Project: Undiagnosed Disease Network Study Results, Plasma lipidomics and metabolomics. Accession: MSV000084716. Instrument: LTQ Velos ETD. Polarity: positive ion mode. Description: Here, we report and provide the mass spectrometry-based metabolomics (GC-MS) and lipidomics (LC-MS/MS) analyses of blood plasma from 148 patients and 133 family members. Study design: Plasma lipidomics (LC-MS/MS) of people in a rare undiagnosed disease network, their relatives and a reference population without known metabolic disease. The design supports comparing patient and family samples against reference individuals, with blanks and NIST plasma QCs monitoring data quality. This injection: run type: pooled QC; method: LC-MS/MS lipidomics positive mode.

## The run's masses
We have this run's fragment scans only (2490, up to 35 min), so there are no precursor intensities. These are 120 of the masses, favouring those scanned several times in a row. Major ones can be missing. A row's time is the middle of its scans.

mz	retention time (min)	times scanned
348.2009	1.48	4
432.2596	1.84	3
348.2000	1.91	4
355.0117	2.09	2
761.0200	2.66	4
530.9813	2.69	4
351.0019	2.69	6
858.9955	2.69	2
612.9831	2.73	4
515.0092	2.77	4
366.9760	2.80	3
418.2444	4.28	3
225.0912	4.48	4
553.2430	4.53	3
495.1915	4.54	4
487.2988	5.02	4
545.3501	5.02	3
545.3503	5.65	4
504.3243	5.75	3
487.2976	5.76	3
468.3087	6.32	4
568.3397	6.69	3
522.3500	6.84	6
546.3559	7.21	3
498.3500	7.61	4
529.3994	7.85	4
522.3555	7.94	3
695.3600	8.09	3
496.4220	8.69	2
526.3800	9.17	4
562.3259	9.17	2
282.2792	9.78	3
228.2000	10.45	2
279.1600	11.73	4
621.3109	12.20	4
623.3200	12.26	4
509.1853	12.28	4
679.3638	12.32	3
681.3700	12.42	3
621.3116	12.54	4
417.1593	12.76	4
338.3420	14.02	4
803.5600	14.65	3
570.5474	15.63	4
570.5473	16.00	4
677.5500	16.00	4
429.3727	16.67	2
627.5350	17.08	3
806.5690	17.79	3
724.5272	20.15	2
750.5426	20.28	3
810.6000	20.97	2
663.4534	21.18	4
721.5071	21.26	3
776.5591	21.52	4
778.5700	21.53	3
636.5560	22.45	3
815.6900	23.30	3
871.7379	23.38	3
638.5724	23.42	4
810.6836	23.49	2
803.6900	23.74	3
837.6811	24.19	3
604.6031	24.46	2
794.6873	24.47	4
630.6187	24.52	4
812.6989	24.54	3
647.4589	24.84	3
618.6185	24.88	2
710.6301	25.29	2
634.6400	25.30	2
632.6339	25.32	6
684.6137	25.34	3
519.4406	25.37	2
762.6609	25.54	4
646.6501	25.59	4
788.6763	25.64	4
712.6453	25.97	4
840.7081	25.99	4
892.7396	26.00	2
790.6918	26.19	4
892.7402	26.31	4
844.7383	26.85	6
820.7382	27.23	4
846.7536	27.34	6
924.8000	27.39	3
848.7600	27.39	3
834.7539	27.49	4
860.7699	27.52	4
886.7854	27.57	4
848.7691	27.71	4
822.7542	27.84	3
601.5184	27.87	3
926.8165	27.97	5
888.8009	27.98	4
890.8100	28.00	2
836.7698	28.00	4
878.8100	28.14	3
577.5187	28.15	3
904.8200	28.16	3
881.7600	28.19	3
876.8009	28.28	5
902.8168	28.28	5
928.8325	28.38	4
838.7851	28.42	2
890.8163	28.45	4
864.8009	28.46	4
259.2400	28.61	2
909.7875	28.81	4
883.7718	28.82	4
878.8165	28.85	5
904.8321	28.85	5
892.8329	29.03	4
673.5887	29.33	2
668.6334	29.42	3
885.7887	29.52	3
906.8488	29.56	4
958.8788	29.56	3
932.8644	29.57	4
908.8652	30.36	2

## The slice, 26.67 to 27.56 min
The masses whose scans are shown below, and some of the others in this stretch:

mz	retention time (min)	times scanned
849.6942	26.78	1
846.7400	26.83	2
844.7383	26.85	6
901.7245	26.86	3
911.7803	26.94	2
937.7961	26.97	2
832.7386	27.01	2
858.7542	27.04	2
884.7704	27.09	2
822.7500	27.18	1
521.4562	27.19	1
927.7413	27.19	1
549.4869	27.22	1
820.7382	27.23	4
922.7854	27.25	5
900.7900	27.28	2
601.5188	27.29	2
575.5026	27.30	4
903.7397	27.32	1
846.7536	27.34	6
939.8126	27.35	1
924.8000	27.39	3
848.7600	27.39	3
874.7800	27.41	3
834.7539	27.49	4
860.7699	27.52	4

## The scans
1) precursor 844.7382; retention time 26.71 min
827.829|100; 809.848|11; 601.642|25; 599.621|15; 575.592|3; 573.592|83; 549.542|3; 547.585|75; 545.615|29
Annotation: Tentative composition C53H98NO6+.

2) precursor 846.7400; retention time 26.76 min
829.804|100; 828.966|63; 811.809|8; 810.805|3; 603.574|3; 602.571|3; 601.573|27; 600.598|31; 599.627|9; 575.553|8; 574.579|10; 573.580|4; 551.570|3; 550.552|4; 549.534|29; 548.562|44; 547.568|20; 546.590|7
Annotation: Tentative composition C53H98NO6+. What was isolated is the M+2 isotope of that ion.

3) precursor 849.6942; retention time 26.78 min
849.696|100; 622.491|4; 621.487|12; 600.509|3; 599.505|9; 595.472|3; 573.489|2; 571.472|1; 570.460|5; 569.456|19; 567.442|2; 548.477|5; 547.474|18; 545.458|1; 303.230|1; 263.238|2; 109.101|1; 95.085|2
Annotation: Tentative composition C53H94NaO6+.
Annotated peaks:
  95.085 C7H11+
  109.101 C8H13+
  263.238 C18H31O+
  303.230 C18H32NaO2+
  545.458 C35H61O4+
  547.474 C35H63O4+
  599.505 C39H67O4+
  621.487 C39H66NaO4+
  849.696 precursor

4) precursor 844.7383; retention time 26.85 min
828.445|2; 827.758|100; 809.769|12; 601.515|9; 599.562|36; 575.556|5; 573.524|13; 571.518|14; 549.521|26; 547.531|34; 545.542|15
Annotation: Tentative composition C53H98NO6+.

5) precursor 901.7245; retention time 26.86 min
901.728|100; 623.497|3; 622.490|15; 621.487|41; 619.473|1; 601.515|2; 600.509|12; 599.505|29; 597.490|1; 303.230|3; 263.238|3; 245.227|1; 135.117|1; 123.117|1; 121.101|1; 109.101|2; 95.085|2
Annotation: Tentative composition C57H98NaO6+.
Annotated peaks:
  95.085 C7H11+
  263.238 C18H31O+
  303.230 C18H32NaO2+
  599.505 C39H67O4+
  601.515 C37H70NaO4+
  901.728 precursor

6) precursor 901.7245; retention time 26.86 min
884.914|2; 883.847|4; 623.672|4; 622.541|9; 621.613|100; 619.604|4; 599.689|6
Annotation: Composition C57H98NaO6+; not identified further. This scan alone may not settle the call.

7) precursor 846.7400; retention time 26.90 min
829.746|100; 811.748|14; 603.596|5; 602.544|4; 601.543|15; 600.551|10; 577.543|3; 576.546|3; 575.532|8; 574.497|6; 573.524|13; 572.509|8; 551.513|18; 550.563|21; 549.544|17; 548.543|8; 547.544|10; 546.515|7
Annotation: Tentative composition C53H98NO6+. What was isolated is the M+2 isotope of that ion.

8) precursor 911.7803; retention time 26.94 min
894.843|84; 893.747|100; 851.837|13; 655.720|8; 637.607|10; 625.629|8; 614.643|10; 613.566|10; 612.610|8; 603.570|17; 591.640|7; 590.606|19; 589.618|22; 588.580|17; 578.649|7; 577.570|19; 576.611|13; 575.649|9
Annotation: Composition C57H103N2O6+; not identified further. Another ion of the same compound would help confirm this. Confidence 0.94.
Annotated peaks:
  575.649 C41H83+
  576.611 C39H78NO+
  612.610 C42H78NO+
  613.566 C40H73N2O2+
  625.629 C44H81O+
  893.747 C57H99NO6+•

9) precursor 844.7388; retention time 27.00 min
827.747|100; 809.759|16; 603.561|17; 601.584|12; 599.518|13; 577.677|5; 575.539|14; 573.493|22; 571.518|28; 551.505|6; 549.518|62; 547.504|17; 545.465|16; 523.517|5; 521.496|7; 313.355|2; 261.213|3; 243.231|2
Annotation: Tentative composition C53H98NO6+. This scan alone may not settle the call. Some main peaks are unassigned, so the spectrum may be mixed.

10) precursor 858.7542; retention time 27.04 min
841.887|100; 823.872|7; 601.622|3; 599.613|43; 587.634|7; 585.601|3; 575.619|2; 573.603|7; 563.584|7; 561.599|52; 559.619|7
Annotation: Tentative composition C54H100NO6+. Some main peaks are unassigned, so the spectrum may be mixed.

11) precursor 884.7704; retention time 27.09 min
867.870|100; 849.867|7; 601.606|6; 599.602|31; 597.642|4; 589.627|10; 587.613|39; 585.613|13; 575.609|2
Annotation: Tentative composition C56H102NO6+. Some main peaks are unassigned, so the spectrum may be mixed.

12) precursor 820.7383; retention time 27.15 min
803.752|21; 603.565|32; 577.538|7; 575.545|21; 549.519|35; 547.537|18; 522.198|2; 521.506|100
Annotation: Composition C51H98NO6+; not identified further. This scan alone may not settle the call.

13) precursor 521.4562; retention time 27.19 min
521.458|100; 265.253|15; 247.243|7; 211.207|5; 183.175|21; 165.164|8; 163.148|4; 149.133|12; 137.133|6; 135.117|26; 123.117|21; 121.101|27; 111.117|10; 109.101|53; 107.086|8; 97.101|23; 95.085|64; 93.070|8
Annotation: Composition C33H61O4+; not identified further. Confidence 1.00. Class: Glycerolipids.
Annotated peaks:
  93.070 C7H9+
  95.085 C7H11+
  97.101 C7H13+
  107.086 C8H11+
  109.101 C8H13+
  111.117 C8H15+
  121.101 C9H13+
  123.117 C9H15+
  135.117 C10H15+
  137.133 C10H17+
  149.133 C11H17+
  163.148 C12H19+
  165.164 C12H21+
  183.175 C12H23O+
  211.207 C14H27O+
  247.243 C18H31+
  265.253 C18H33O+
  521.458 precursor

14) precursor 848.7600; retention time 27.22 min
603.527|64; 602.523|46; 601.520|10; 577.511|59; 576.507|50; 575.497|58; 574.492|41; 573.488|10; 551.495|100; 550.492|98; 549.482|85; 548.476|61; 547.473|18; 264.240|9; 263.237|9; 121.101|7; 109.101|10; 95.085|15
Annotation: Composition C53H100NO6+; not identified further. What was isolated is the M+2 isotope of that ion.

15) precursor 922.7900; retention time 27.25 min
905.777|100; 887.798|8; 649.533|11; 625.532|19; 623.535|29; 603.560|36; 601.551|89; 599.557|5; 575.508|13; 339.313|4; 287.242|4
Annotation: Tentative composition C59H104NO6+.

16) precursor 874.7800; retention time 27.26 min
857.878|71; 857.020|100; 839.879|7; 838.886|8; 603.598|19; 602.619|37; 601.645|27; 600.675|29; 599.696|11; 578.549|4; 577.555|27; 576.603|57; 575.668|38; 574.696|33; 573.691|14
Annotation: Tentative composition C55H104NO6+. This scan alone may not settle the call.

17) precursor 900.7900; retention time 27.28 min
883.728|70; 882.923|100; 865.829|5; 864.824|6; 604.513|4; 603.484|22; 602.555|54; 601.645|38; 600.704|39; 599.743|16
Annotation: Composition C57H104NO6+; not identified further. What was isolated is the M+2 isotope of that ion.

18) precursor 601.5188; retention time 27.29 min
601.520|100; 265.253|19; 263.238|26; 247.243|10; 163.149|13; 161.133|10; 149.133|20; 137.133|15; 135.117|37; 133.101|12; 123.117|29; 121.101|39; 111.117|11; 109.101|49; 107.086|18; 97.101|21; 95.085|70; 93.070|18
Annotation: Ion C39H69O4+, likely [M+H-H2O]+ of C39H70O5; structure open. Confidence 0.85.
Annotated peaks:
  93.070 C7H9+
  95.085 C7H11+
  97.101 C7H13+
  107.086 C8H11+
  109.101 C8H13+
  111.117 C8H15+
  121.101 C9H13+
  123.117 C9H15+
  133.101 C10H13+
  135.117 C10H15+
  137.133 C10H17+
  149.133 C11H17+
  161.133 C12H17+
  163.149 C12H19+
  247.243 C18H31+
  263.238 C18H31O+
  265.253 C18H33O+
  601.520 precursor

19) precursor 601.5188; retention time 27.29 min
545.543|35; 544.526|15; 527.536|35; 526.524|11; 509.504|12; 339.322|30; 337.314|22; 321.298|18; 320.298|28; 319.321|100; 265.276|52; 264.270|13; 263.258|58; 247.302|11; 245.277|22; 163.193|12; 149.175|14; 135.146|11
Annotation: Tentative composition C39H69O4+.

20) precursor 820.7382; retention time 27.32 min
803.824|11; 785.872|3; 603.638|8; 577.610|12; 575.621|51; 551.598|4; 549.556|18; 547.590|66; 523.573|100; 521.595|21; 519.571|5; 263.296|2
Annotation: Composition C51H98NO6+; not identified further. This scan alone may not settle the call.

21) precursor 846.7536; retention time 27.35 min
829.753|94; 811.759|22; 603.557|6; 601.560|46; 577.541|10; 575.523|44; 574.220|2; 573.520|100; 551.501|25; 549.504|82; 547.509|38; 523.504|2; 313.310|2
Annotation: Tentative composition C53H100NO6+.

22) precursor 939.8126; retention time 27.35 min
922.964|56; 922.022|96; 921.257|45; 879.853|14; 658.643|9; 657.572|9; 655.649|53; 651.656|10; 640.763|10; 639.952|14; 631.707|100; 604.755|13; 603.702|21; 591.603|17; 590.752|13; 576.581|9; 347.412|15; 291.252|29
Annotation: Tentative composition C59H107N2O6+. Another ion of the same compound would help confirm this.

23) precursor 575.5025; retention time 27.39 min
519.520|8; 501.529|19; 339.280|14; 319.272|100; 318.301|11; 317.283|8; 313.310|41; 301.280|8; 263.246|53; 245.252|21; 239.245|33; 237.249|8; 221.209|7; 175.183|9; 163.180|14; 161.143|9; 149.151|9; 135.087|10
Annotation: Tentative composition C37H67O4+. This scan alone may not settle the call.

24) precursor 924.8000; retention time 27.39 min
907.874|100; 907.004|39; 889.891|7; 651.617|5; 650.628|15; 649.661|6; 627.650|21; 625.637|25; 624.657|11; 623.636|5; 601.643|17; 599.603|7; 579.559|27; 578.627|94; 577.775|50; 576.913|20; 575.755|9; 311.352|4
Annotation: Tentative composition C59H106NO6+.

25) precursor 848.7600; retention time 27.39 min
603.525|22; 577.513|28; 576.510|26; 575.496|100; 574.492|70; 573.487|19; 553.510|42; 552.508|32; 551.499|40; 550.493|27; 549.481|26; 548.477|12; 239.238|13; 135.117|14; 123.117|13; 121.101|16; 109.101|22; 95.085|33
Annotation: Composition C53H100NO6+; not identified further. What was isolated is the M+2 isotope of that ion.

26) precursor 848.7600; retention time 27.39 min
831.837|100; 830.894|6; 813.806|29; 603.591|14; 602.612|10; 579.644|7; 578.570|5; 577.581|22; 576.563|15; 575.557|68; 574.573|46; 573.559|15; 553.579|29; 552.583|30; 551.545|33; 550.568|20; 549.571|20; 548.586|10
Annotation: Composition C53H100NO6+; not identified further. What was isolated is the M+2 isotope of that ion.

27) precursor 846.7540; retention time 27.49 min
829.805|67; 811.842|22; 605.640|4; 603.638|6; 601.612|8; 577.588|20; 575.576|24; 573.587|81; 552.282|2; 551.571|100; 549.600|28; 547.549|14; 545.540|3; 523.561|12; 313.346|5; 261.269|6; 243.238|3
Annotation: Tentative composition C53H100NO6+.

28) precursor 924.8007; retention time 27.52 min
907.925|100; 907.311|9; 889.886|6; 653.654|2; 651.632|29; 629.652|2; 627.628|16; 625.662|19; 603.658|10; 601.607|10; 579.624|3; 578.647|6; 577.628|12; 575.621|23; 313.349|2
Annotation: Tentative composition C59H106NO6+. Some main peaks are unassigned, so the spectrum may be mixed.

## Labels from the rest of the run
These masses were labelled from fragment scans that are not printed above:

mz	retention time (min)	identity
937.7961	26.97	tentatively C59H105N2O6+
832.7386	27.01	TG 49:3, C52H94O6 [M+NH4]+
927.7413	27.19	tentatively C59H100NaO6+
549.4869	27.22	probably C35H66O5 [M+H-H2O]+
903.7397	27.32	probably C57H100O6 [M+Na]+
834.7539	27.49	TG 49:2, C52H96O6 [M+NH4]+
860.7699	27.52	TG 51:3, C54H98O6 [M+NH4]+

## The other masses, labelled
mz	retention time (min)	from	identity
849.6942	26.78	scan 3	tentatively C53H94NaO6+
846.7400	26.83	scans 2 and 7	perhaps an isotope peak of C53H98NO6+
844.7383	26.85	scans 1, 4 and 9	tentatively C53H98NO6+
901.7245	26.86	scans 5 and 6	tentatively C57H98NaO6+
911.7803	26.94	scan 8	probably C57H103N2O6+
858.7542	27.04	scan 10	tentatively C54H100NO6+ (the spectrum may be mixed)
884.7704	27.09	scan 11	tentatively C56H102NO6+ (the spectrum may be mixed)
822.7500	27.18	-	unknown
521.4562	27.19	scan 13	C33H61O4+
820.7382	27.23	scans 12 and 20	probably C51H98NO6+
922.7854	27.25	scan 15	tentatively C59H104NO6+
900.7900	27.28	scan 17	perhaps an isotope peak of C57H104NO6+
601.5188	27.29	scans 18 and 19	probably C39H70O5 [M+H-H2O]+
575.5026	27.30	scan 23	tentatively C37H67O4+
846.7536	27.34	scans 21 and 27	tentatively C53H100NO6+
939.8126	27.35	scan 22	tentatively C59H107N2O6+
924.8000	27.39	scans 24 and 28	tentatively C59H106NO6+
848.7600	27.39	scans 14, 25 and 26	perhaps an isotope peak of C53H100NO6+
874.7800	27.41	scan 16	tentatively C55H104NO6+